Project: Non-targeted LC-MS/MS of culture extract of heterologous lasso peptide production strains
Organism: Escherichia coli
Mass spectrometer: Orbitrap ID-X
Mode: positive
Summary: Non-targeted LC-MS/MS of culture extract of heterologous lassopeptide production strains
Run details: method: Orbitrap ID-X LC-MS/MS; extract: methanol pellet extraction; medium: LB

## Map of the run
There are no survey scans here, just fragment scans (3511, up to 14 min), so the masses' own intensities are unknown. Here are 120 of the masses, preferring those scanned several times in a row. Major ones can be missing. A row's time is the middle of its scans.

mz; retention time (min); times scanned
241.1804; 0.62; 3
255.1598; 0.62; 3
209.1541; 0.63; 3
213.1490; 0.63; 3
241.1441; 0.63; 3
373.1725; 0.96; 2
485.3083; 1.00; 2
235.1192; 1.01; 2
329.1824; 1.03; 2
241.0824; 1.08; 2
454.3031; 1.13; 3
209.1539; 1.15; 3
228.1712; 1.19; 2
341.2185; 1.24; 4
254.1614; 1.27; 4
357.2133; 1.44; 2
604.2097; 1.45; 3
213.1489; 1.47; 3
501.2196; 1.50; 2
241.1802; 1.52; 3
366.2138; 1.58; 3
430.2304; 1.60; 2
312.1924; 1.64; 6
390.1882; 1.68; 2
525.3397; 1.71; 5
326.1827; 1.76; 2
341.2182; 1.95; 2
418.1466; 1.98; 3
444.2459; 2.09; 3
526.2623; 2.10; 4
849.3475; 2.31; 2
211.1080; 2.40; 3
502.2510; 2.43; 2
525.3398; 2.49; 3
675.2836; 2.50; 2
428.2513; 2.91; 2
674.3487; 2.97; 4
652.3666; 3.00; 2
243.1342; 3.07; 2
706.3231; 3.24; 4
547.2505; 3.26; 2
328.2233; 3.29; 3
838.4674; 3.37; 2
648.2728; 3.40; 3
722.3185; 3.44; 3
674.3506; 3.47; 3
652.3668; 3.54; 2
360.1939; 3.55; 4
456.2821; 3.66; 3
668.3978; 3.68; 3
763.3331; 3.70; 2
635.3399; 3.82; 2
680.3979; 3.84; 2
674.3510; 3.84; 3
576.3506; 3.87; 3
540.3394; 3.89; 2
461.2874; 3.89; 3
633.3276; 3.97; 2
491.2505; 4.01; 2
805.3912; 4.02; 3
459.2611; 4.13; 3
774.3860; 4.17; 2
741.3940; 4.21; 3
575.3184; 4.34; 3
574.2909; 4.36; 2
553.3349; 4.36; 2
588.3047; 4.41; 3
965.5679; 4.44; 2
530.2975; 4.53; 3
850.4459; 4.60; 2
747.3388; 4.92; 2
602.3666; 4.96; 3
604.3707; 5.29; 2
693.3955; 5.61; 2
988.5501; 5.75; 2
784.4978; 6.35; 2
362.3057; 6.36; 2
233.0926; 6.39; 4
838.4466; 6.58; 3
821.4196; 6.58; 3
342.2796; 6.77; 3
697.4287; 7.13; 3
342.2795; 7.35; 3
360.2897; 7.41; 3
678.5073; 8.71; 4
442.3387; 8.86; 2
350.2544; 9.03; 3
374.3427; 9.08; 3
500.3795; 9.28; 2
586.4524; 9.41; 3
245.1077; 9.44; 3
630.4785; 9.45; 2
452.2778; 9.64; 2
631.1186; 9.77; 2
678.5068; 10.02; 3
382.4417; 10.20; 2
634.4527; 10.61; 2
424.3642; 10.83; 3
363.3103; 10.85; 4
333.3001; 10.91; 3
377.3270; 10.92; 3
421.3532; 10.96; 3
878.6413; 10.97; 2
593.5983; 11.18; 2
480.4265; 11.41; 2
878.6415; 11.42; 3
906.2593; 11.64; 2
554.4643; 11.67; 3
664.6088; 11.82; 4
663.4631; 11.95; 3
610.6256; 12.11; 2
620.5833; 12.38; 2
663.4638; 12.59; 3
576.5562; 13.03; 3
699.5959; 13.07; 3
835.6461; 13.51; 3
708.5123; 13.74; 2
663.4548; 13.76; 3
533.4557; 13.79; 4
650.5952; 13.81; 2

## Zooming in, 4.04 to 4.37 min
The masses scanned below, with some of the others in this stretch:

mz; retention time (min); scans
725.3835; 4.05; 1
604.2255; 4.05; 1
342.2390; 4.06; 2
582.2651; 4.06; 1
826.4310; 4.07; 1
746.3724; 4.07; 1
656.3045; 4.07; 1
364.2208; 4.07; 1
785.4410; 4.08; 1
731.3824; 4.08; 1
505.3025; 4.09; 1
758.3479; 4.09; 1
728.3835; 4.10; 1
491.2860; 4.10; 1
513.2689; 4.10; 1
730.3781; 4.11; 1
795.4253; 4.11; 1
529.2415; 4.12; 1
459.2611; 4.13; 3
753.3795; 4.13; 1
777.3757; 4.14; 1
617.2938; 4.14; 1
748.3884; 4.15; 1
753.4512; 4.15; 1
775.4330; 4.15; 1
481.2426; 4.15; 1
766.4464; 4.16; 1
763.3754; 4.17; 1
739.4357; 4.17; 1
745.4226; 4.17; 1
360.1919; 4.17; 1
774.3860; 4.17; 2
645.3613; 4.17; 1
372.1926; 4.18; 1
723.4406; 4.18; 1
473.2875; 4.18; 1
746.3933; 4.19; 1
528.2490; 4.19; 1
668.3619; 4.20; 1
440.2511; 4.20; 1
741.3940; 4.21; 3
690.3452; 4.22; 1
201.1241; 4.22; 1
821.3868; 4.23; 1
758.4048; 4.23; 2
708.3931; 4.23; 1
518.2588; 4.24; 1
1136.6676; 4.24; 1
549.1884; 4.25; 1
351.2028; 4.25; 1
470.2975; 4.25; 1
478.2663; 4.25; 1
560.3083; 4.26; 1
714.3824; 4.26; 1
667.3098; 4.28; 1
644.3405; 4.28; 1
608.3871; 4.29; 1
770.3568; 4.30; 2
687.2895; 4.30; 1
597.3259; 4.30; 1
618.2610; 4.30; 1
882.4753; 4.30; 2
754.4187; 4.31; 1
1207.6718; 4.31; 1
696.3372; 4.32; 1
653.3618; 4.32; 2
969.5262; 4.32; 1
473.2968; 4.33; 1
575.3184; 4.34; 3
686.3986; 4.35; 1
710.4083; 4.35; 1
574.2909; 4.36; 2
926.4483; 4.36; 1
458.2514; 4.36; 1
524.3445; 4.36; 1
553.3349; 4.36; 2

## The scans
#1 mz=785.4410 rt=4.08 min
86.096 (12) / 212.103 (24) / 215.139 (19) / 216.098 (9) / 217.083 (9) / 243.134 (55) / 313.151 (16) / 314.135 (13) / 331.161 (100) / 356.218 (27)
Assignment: Ion C35H61N8O12+, likely [M+H]+ of C35H60N8O12; structure open. Confidence 0.95.
Assigned peaks:
- 86.096 C5H12N+
- 212.103 C9H14N3O3+
- 215.139 C10H19N2O3+
- 216.098 C8H14N3O4+

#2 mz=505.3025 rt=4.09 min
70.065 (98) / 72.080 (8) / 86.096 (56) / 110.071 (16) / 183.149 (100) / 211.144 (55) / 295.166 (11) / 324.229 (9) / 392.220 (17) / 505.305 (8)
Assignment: Ion C26H41N4O6+, likely [M+H]+ of C26H40N4O6; structure open. Confidence 0.99.
Assigned peaks:
- 70.065 C4H8N+
- 72.080 C4H10N+
- 86.096 C5H12N+
- 110.071 C5H8N3+
- 183.149 C10H19N2O+
- 211.144 C11H19N2O2+
- 295.166 C15H23N2O4+
- 324.229 C17H30N3O3+ loss of C9H11NO3
- 505.305 C26H41N4O6+ precursor

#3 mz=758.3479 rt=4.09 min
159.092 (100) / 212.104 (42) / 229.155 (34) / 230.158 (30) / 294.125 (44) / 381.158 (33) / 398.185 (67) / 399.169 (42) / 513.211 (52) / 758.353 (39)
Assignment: Ion C34H48N9O11+, likely [M+H]+ of C34H47N9O11; structure open. Confidence 0.96.
Structure candidates for C34H47N9O11 [M+H]+, most likely first:
- 22% CC(C)C(NC(=O)C(CCC(N)=O)NC(=O)C(CC(=O)O)NC(=O)C(Cc1c[nH]c2ccccc12)NC(=O)C1CCCN1C(=O)C(N)CC(N)=O)C(=O)O (in silico)
- 78% none of these
Assigned peaks:
- 159.092 C10H11N2+
- 212.104 C9H14N3O3+
- 229.155 C11H21N2O3+
- 294.125 C19H18O3+•
- 758.353 C34H48N9O11+ precursor

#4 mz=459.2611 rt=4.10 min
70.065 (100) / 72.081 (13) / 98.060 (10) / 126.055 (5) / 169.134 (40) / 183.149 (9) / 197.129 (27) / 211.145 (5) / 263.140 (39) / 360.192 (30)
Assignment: Ion C24H35N4O5+, likely [M+H]+ of C24H34N4O5; structure open. Confidence 0.97.
Structure candidates for C24H34N4O5 [M+H]+, most likely first:
- 22% CC(C)C(N)C(=O)N1CCCC1C(=O)N1CCCC1C(=O)NC(Cc1ccccc1)C(=O)O (in silico)
- 78% none of these
Assigned peaks:
- 70.065 C4H8N+
- 72.081 C4H10N+
- 98.060 C5H8NO+
- 126.055 C6H8NO2+
- 169.134 C9H17N2O+
- 183.149 C10H19N2O+
- 197.129 C10H17N2O2+
- 211.145 C11H19N2O2+
- 263.140 C14H19N2O3+ loss of C10H16N2O2
- 360.192 C19H26N3O4+ loss of C5H9NO

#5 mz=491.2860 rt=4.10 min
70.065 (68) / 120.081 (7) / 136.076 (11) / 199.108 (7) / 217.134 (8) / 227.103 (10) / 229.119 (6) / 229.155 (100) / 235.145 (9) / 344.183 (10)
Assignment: Ion C25H39N4O6+, likely [M+H]+ of C25H38N4O6; structure open. Confidence 0.89.
Structure candidates for C25H38N4O6 [M+H]+, most likely first:
- 18% tyrosyl-l-valyl-l-prolyl-l-leucine, CC(C)CC(NC(=O)C1CCCN1C(=O)C(NC(=O)C(N)Cc1ccc(O)cc1)C(C)C)C(=O)O
- 3% CCC(C)C(NC(=O)C1CCCN1C(=O)C(NC(=O)C(N)Cc1ccc(O)cc1)C(C)C)C(=O)O (in silico)
- 79% none of these
Assigned peaks:
- 70.065 C4H8N+
- 120.081 C8H10N+
- 136.076 C8H10NO+
- 199.108 C9H15N2O3+
- 217.134 C13H17N2O+
- 227.103 C10H15N2O4+
- 229.119 C10H17N2O4+
- 229.155 C11H21N2O3+
- 344.183 C15H26N3O6+ loss of C10H13N

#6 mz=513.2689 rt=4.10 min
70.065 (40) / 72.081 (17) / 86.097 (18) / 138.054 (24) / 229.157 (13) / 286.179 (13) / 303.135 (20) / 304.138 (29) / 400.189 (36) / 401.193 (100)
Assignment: Comes out with scan 5, and together they fit one molecule, C25H38N4O6, as [M+H]+ there and [M+Na]+ here. The ion is then C25H38N4NaO6+.
Structure candidates for C25H38N4O6 [M+Na]+, most likely first:
- 16% tyrosyl-l-valyl-l-prolyl-l-leucine, CC(C)CC(NC(=O)C1CCCN1C(=O)C(NC(=O)C(N)Cc1ccc(O)cc1)C(C)C)C(=O)O
- 84% none of these
Assigned peaks:
- 70.065 C4H8N+
- 72.081 C4H10N+
- 86.097 C5H12N+
- 138.054 C5H6N4O+•
- 286.179 C18H24NO2+
- 303.135 C19H20NaO2+
- 304.138 C11H20N4O6+•
- 401.193 C21H30NaO6+ loss of C4H8N4

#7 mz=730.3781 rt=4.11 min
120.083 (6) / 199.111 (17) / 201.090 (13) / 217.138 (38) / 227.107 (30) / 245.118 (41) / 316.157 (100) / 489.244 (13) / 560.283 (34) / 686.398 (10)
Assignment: Tentative composition C35H52N7O10+. Another ion of the same compound would help confirm this. Confidence 0.73.
Assigned peaks:
- 199.111 C14H15O+
- 201.090 C13H13O2+
- 227.107 C15H15O2+

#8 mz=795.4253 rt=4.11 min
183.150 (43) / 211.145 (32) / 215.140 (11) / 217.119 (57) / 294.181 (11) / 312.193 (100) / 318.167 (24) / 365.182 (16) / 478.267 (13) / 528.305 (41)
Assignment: Tentative composition C36H59N8O12+. Another ion of the same compound would help confirm this. Confidence 0.66.
Assigned peaks:
- 183.150 C10H19N2O+
- 211.145 C11H19N2O2+
- 294.181 C15H24N3O3+
- 312.193 C16H22N7+

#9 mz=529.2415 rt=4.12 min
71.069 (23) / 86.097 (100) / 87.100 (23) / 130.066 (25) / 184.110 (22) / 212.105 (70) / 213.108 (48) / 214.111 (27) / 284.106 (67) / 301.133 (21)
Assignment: Appears at about the same time as scan 5, and the two masses fit one molecule, C25H38N4O6, as [M+H]+ there and [M+K]+ here. Without that clue: Ion C25H33N6O7+, likely [M+H]+ of C25H32N6O7; structure open. A better scan would help confirm this. Confidence 0.86.
Assigned peaks:
- 86.097 C5H12N+
- 213.108 C6H17N2O6+
- 214.111 C13H14N2O+•
- 284.106 C20H14NO+
- 301.133 C20H17N2O+

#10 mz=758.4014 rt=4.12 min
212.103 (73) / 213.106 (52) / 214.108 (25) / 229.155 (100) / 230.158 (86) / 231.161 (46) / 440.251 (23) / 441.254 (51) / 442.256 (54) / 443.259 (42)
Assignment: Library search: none. No confident formula.

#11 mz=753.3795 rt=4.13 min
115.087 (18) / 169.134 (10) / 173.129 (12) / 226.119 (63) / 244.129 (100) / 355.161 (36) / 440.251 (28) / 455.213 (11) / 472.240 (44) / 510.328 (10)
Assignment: Ion C33H53N8O12+, likely [M+H]+ of C33H52N8O12; structure open. Confidence 0.82.
Assigned peaks:
- 115.087 C5H11N2O+
- 169.134 C9H17N2O+
- 173.129 C8H17N2O2+
- 226.119 C10H16N3O3+

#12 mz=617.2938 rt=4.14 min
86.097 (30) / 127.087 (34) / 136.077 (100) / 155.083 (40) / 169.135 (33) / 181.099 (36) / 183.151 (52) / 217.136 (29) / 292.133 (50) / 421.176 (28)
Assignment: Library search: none. No confident formula. Low-mass fragments fit 86.097 C5H12N+. Often a marker: 86.097 (leucine or isoleucine immonium); isomers are possible.

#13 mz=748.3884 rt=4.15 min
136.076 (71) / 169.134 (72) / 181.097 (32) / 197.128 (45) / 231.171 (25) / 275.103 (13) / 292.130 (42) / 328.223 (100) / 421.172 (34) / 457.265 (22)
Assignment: Tentatively CC(C)CC(NC(=O)C(NC(=O)C1CCCN1C(=O)C(CCC(=O)O)NC(=O)C(CCC(N)=O)NC(=O)C(N)Cc1ccc(O)cc1)C(C)C)C(=O)O or a related isomer (C35H53N7O11, [M+H]+). Confidence 0.52. Likely class: Carboxylic acids and derivatives.
Structure candidates for C35H53N7O11 [M+H]+, most likely first:
- 37% CC(C)CC(NC(=O)C(NC(=O)C1CCCN1C(=O)C(CCC(=O)O)NC(=O)C(CCC(N)=O)NC(=O)C(N)Cc1ccc(O)cc1)C(C)C)C(=O)O
- 63% none of these
Assigned peaks:
- 136.076 C8H10NO+
- 169.134 C9H17N2O+
- 181.097 C9H13N2O2+
- 197.128 C10H17N2O2+
- 231.171 C11H23N2O3+

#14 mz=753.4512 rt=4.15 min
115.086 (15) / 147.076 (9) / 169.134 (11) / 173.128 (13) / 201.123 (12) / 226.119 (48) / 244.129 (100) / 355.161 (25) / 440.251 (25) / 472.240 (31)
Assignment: Ion C35H61N8O10+, likely [M+H]+ of C35H60N8O10; structure open. A better scan would help confirm this. Confidence 0.89.
Assigned peaks:
- 115.086 C5H11N2O+
- 147.076 C5H11N2O3+
- 169.134 C9H17N2O+
- 173.128 C8H17N2O2+
- 201.123 C9H17N2O3+
- 226.119 C10H16N3O3+
- 244.129 C10H18N3O4+
- 472.240 C20H34N5O8+

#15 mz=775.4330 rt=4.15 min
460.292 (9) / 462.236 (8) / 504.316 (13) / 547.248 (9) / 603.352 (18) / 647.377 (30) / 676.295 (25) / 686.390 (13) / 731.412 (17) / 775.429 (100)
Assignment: Elutes with scan 14, and the two masses fit one molecule, C35H60N8O10, as [M+H]+ there and [M+Na]+ here. So this ion is probably C35H60N8NaO10+.

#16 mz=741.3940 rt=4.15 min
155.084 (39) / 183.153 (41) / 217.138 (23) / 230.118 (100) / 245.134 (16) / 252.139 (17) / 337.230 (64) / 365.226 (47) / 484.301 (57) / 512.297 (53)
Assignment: Ion C36H53N8O9+, likely [M+H]+ of C36H52N8O9; structure open. Confidence 0.97.
Structure candidates for C36H52N8O9 [M+H]+, most likely first:
- 48% CCC(C)C(NC(=O)C1CCCN1C(=O)CNC(=O)C1CCCN1C(=O)C(N)Cc1ccccc1)C(=O)N1CCCC1C(=O)NC(CC(N)=O)C(=O)O
- 52% none of these
Assigned peaks:
- 230.118 C14H16NO2+
- 252.139 C17H18NO+
- 337.230 C11H29N8O4+

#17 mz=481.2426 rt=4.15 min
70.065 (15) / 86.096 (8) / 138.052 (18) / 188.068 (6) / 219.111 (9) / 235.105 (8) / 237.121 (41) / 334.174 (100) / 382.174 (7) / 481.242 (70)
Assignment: Appears at about the same time as scan 4, and together they fit one molecule, C24H34N4O5, as [M+H]+ there and [M+Na]+ here. The ion is then C24H34N4NaO5+.
Structure candidates for C24H34N4O5 [M+Na]+, most likely first:
- 22% CC(C)C(N)C(=O)N1CCCC1C(=O)N1CCCC1C(=O)NC(Cc1ccccc1)C(=O)O (in silico)
- 78% none of these
Assigned peaks:
- 70.065 C4H8N+
- 86.096 C5H12N+
- 138.052 C5H9NNaO2+
- 188.068 C9H11NNaO2+
- 219.111 C10H16N2NaO2+
- 235.105 C10H16N2NaO3+
- 237.121 C10H18N2NaO3+
- 334.174 C15H25N3NaO4+ loss of C9H9NO
- 382.174 C19H25N3NaO4+ loss of C5H9NO
- 481.242 C24H34N4NaO5+ precursor

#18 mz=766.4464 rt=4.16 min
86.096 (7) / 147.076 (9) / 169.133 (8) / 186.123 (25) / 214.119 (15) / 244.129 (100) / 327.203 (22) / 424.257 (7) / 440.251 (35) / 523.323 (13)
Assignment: Ion C35H60N9O10+, likely [M+H]+ of C35H59N9O10; structure open. Confidence 0.82.
Assigned peaks:
- 86.096 C5H12N+
- 147.076 C5H11N2O3+
- 169.133 C9H17N2O+
- 186.123 C8H16N3O2+
- 214.119 C9H16N3O3+
- 244.129 C10H18N3O4+
- 424.257 C21H30N9O+

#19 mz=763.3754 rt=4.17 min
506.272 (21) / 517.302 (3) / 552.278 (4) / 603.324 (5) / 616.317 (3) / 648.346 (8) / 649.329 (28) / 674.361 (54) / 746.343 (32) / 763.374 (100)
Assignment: Elutes with scan 16, and the two masses fit one molecule, C36H52N8O9, as [M+H]+ there and [M+Na]+ here. So this ion is probably C36H52N8NaO9+.

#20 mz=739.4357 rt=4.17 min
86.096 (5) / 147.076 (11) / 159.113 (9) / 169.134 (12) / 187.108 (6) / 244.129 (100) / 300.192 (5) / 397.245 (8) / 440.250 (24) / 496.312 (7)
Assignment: Ion C34H59N8O10+, likely [M+H]+ of C34H58N8O10; structure open. Confidence 0.93.
Assigned peaks:
- 86.096 C5H12N+
- 147.076 C5H11N2O3+
- 159.113 C7H15N2O2+
- 169.134 C9H17N2O+
- 187.108 C8H15N2O3+
- 244.129 C10H18N3O4+

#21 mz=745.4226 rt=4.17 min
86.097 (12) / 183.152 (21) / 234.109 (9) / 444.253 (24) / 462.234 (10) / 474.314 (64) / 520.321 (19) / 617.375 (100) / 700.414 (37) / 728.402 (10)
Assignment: Ion C34H58N8NaO9+, likely [M+Na]+ of C34H58N8O9; structure open. Another ion of the same compound would help confirm this. Confidence 0.88.
Assigned peaks:
- 444.253 C16H35N7NaO6+

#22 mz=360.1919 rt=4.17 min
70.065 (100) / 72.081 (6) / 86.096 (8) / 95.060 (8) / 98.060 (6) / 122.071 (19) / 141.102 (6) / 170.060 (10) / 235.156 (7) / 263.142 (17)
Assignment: Tentative composition C19H26N3O4+. May be an in-source fragment. Confidence 0.87.
Assigned peaks:
- 70.065 C4H8N+
- 72.081 C4H10N+
- 86.096 C5H12N+
- 95.060 C5H7N2+
- 98.060 C5H8NO+
- 122.071 C6H8N3+
- 141.102 C7H13N2O+
- 170.060 C11H8NO+ loss of C8H18N2O3
- 263.142 C17H17N3+•

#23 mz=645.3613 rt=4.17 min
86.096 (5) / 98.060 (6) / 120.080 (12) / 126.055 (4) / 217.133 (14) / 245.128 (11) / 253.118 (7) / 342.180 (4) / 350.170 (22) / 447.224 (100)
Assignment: Ion C32H49N6O8+, likely [M+H]+ of C32H48N6O8; structure open. Confidence 0.98.
Structure candidates for C32H48N6O8 [M+H]+, most likely first:
- 9% CC(C)C(N)C(=O)NC(C(=O)N1CCCC1C(=O)N1CCCC1C(=O)NC(Cc1ccccc1)C(=O)NC(CO)C(=O)O)C(C)C (in silico)
- 5% CCC(N)C(=O)NC(C(=O)N1CCCC1C(=O)N1CCCC1C(=O)NC(Cc1ccccc1)C(=O)NC(CO)C(=O)O)C(C)CC (in silico)
- 86% none of these
Assigned peaks:
- 86.096 C5H12N+
- 98.060 C5H8NO+
- 120.080 C8H10N+
- 126.055 C6H8NO2+
- 217.133 C13H17N2O+
- 245.128 C14H17N2O2+
- 253.118 C12H17N2O4+
- 342.180 C19H24N3O3+
- 350.170 C17H24N3O5+
- 447.224 C22H31N4O6+ loss of C10H18N2O2

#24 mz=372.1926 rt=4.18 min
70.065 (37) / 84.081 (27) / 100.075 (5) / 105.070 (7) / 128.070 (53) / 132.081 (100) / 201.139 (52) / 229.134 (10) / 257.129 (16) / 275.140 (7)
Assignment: Ion C20H26N3O4+, likely [M+H]+ of C20H25N3O4; structure open. Confidence 0.73. Likely class: Carboxylic acids and derivatives.
Assigned peaks:
- 70.065 C4H8N+
- 84.081 C5H10N+
- 100.075 C5H10NO+
- 105.070 C8H9+
- 128.070 C6H10NO2+
- 132.081 C9H10N+
- 201.139 C13H17N2+ loss of C7H9NO4
- 229.134 C14H17N2O+ loss of C6H9NO3
- 257.129 C15H17N2O2+ loss of C5H9NO2

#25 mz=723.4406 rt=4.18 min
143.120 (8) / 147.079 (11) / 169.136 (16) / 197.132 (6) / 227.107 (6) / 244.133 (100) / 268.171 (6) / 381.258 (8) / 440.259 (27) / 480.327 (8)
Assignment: Elutes with scan 21, and the two masses fit one molecule, C34H58N8O9, as [M+Na]+ there and [M+H]+ here. So this ion is probably C34H59N8O9+.
Assigned peaks:
- 147.079 C8H9N3+•
- 197.132 C15H17+
- 227.107 C15H15O2+
- 244.133 C15H18NO2+
- 440.259 C18H38N3O9+

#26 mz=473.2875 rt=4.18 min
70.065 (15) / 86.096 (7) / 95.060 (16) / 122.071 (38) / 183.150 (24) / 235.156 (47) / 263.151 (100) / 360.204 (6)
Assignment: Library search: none. Tentative formulas, best first: C24H37N6O4+ 0.08. Low-mass fragments fit 122.071 C6H8N3+, 95.060 C5H7N2+, 86.096 C5H12N+, 70.065 C4H8N+. Often a marker: 70.065 (proline immonium); isomers are possible.

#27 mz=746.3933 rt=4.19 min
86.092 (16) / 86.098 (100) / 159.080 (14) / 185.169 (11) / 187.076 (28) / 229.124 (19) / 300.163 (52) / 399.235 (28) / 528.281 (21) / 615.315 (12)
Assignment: Ion C32H56N7O13+, likely [M+H]+ of C32H55N7O13; structure open. A better scan would help confirm this. Confidence 0.88.
Assigned peaks:
- 159.080 C11H11O+
- 187.076 C12H11O2+
- 300.163 C7H22N7O6+
- 399.235 C17H31N6O5+
- 528.281 C26H42NO10+

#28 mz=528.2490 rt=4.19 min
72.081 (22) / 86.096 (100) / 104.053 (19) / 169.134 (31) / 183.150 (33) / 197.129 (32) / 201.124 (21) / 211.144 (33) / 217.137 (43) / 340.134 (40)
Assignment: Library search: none. No confident formula. Low-mass fragments fit 169.134 C9H17N2O+, 86.096 C5H12N+, 72.081 C4H10N+. Often a marker: 86.096 (leucine or isoleucine immonium); isomers are possible.

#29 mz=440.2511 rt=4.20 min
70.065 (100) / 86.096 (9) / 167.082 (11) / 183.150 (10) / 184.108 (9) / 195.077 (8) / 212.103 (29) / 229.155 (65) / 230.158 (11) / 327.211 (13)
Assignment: Ion C20H34N5O6+, likely [M+H]+ of C20H33N5O6; structure open. Confidence 0.92. Likely class: Polypeptides. A better scan would help confirm this.
Assigned peaks:
- 70.065 C4H8N+
- 86.096 C5H12N+
- 167.082 C8H11N2O2+
- 183.150 C10H19N2O+
- 184.108 C8H14N3O2+
- 195.077 C9H11N2O3+
- 212.103 C9H14N3O3+
- 229.155 C11H21N2O3+

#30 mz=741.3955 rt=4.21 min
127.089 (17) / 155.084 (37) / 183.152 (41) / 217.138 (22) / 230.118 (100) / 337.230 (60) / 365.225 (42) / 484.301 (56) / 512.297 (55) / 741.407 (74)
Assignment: Ion C36H53N8O9+, likely [M+H]+ of C36H52N8O9; structure open. Confidence 0.97.
Structure candidates for C36H52N8O9 [M+H]+, most likely first:
- 48% CCC(C)C(NC(=O)C1CCCN1C(=O)CNC(=O)C1CCCN1C(=O)C(N)Cc1ccccc1)C(=O)N1CCCC1C(=O)NC(CC(N)=O)C(=O)O
- 52% none of these
Assigned peaks:
- 230.118 C14H16NO2+
- 337.230 C11H29N8O4+

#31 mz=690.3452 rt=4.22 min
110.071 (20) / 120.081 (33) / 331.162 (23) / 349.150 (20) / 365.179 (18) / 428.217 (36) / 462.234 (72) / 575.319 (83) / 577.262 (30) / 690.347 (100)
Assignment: Ion C30H49N7NaO10+, likely [M+Na]+ of C30H49N7O10; structure open. A better scan would help confirm this. Confidence 0.90.
Assigned peaks:
- 110.071 C5H8N3+
- 120.081 C8H10N+
- 575.319 C28H43N6O7+ loss of C2H6NNaO3
- 690.347 C30H49N7NaO10+ precursor

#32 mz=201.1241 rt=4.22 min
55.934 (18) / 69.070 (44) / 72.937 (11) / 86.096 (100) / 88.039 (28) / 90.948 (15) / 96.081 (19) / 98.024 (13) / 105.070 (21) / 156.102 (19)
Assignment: Tentative composition C9H17N2O3+. Confidence 0.77.
Structure candidates for C9H16N2O3 [M+H]+, most likely first:
- 35% CC(C)CC1N=C(O)C(CO)N=C1O
- 65% none of these
Assigned peaks:
- 69.070 C5H9+ loss of C4H8N2O3
- 86.096 C5H12N+ loss of C4H5NO3
- 88.039 C3H6NO2+ loss of C6H11NO
- 96.081 C6H10N+ loss of C3H7NO3
- 98.024 C4H4NO2+ loss of C5H13NO
- 105.070 C8H9+
- 156.102 C8H14NO2+ loss of CH3NO

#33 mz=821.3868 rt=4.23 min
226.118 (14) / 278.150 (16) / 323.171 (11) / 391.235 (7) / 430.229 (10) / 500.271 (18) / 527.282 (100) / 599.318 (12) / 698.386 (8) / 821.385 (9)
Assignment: Tentative composition C37H57N8O11S+. A better scan would help confirm this. Confidence 0.74.
Assigned peaks:
- 226.118 C10H16N3O3+
- 278.150 C14H20N3O3+
- 698.386 C35H52N7O8+ loss of C2H5NO3S
- 821.385 C37H57N8O11S+ precursor

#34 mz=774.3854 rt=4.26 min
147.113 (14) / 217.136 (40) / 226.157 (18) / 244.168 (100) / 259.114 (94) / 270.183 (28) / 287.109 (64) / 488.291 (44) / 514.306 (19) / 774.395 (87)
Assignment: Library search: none. No confident formula.

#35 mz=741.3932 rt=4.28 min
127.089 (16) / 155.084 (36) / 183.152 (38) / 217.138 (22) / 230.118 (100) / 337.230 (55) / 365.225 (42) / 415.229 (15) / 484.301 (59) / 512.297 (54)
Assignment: Ion C36H53N8O9+, likely [M+H]+ of C36H52N8O9; structure open. Confidence 0.84.
Structure candidates for C36H52N8O9 [M+H]+, most likely first:
- 47% CCC(C)C(NC(=O)C1CCCN1C(=O)CNC(=O)C1CCCN1C(=O)C(N)Cc1ccccc1)C(=O)N1CCCC1C(=O)NC(CC(N)=O)C(=O)O
- 53% none of these
Assigned peaks:
- 230.118 C14H16NO2+
- 337.230 C11H29N8O4+
- 415.229 C17H31N6O6+

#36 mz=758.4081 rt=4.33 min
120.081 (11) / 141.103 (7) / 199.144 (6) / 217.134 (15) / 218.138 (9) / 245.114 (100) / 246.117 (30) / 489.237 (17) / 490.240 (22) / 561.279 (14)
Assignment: Ion C37H56N7O10+, likely [M+H]+ of C37H55N7O10; structure open. Confidence 0.91.
Structure candidates for C37H55N7O10 [M+H]+, most likely first:
- 12% CC(NC(=O)C(NC(=O)C(N)C(C)C)C(C)C)C(=O)N1CCCC1C(=O)NC(Cc1ccccc1)C(=O)N1CCCC1C(=O)NC(CCC(=O)O)C(=O)O (in silico)
- 88% none of these
Assigned peaks:
- 120.081 C8H10N+
- 141.103 C7H13N2O+
- 199.144 C10H19N2O2+
- 217.134 C13H17N2O+
- 218.138 C10H20NO4+
- 561.279 C29H41N2O9+ loss of C8H15N5O

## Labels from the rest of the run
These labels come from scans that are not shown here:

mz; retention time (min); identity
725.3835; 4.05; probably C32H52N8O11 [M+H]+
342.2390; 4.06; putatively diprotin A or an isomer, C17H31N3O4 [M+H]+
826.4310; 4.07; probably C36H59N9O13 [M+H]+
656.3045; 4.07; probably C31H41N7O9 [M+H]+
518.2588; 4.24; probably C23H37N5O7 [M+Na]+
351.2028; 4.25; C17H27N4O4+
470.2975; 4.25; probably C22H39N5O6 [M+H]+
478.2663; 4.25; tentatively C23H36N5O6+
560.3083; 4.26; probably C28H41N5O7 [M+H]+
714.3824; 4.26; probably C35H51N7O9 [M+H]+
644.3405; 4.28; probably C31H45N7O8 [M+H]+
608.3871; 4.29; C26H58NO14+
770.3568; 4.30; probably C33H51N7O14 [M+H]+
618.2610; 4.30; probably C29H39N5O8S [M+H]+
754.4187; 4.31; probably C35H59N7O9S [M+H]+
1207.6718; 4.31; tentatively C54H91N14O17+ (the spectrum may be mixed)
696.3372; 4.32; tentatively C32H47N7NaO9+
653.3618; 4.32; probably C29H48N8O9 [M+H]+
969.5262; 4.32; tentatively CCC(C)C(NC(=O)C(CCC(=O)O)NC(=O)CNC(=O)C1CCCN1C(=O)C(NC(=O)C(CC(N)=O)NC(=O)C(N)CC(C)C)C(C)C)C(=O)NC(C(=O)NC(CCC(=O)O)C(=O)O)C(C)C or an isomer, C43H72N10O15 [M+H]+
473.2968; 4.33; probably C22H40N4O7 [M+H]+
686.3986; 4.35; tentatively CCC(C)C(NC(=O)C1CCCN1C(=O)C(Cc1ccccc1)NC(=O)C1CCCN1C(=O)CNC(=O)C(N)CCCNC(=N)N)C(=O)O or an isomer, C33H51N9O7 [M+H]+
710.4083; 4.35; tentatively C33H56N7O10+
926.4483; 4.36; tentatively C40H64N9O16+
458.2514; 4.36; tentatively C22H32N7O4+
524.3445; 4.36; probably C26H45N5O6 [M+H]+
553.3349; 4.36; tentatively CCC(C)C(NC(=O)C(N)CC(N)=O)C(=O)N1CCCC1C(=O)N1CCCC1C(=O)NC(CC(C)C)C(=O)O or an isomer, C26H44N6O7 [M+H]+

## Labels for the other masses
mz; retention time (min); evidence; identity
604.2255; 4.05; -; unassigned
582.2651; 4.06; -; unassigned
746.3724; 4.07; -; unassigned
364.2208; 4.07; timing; probably [M+Na]+ of the molecule that gives 342.2390 (putatively diprotin A or an isomer)
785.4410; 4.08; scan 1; probably C35H60N8O12 [M+H]+
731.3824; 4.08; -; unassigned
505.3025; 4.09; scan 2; probably C26H40N4O6 [M+H]+
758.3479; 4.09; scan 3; probably C34H47N9O11 [M+H]+
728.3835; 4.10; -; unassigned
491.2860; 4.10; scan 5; probably C25H38N4O6 [M+H]+
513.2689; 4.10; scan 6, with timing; probably [M+Na]+ of the molecule that gives 491.2860 (C25H38N4O6)
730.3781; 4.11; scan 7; tentatively C35H52N7O10+
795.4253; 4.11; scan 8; tentatively C36H59N8O12+
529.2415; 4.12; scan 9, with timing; probably C25H32N6O7 [M+H]+, though it may just be [M+K]+ of the molecule that gives 491.2860 (C25H38N4O6)
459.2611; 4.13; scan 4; probably C24H34N4O5 [M+H]+
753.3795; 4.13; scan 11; probably C33H52N8O12 [M+H]+
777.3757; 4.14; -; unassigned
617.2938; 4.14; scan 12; unassigned
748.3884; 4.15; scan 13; tentatively CC(C)CC(NC(=O)C(NC(=O)C1CCCN1C(=O)C(CCC(=O)O)NC(=O)C(CCC(N)=O)NC(=O)C(N)Cc1ccc(O)cc1)C(C)C)C(=O)O or an isomer, C35H53N7O11 [M+H]+
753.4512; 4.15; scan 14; probably C35H60N8O10 [M+H]+
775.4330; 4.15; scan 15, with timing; probably [M+Na]+ of the molecule that gives 753.4512 (C35H60N8O10)
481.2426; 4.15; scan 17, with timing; probably [M+Na]+ of the molecule that gives 459.2611 (C24H34N4O5)
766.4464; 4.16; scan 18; probably C35H59N9O10 [M+H]+
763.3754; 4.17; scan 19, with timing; probably [M+Na]+ of the molecule that gives 741.3940 (C36H52N8O9)
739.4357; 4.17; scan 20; probably C34H58N8O10 [M+H]+
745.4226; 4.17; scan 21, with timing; probably [M+Na]+ of the molecule that gives 723.4406 (C34H58N8O9)
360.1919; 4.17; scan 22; tentatively C19H26N3O4+
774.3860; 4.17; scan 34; unassigned
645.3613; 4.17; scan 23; probably C32H48N6O8 [M+H]+
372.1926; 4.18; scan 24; probably C20H25N3O4 [M+H]+
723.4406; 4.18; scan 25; probably C34H58N8O9 [M+H]+
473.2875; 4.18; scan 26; unassigned
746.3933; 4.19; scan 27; probably C32H55N7O13 [M+H]+
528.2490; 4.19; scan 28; unassigned
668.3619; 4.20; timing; probably [M+H]+ of the molecule that gives 690.3452 (C30H49N7O10)
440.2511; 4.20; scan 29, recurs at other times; probably C20H33N5O6 [M+H]+ (perhaps background, or a peak's tail)
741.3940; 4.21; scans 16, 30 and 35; probably C36H52N8O9 [M+H]+
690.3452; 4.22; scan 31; probably C30H49N7O10 [M+Na]+
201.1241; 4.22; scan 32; tentatively C9H17N2O3+
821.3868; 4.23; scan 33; tentatively C37H57N8O11S+
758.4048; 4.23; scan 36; probably C37H55N7O10 [M+H]+
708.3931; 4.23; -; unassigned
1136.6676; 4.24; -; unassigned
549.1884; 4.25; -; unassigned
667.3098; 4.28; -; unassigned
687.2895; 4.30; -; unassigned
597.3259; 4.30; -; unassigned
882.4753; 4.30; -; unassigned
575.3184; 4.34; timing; probably [M+Na]+ of the molecule that gives 553.3349 (C26H44N6O7)
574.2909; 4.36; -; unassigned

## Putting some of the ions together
- At 4.06 min, 2 masses probably come from one molecule, putatively diprotin A or an isomer (C17H31N3O4): 342.2390 [M+H]+ and 364.2208 [M+Na]+.
- At 4.10 min, 2 masses probably come from one molecule, C25H38N4O6: 491.2860 [M+H]+ and 513.2689 [M+Na]+.
- At 4.13 min, 2 masses probably come from one molecule, C24H34N4O5: 459.2611 [M+H]+ and 481.2426 [M+Na]+.
- At 4.15 min, 2 masses probably come from one molecule, C35H60N8O10: 753.4512 [M+H]+ and 775.4330 [M+Na]+.
- At 4.18 min, 2 masses probably come from one molecule, C34H58N8O9: 723.4406 [M+H]+ and 745.4226 [M+Na]+.
- At 4.21 min, 2 masses probably come from one molecule, C36H52N8O9: 741.3940 [M+H]+ and 763.3754 [M+Na]+.
- At 4.22 min, 2 masses probably come from one molecule, C30H49N7O10: 690.3452 [M+Na]+ and 668.3619 [M+H]+.
- At 4.36 min, 2 masses probably come from one molecule, tentatively CCC(C)C(NC(=O)C(N)CC(N)=O)C(=O)N1CCCC1C(=O)N1CCCC1C(=O)NC(CC(C)C)C(=O)O or an isomer (C26H44N6O7): 553.3349 [M+H]+ and 575.3184 [M+Na]+.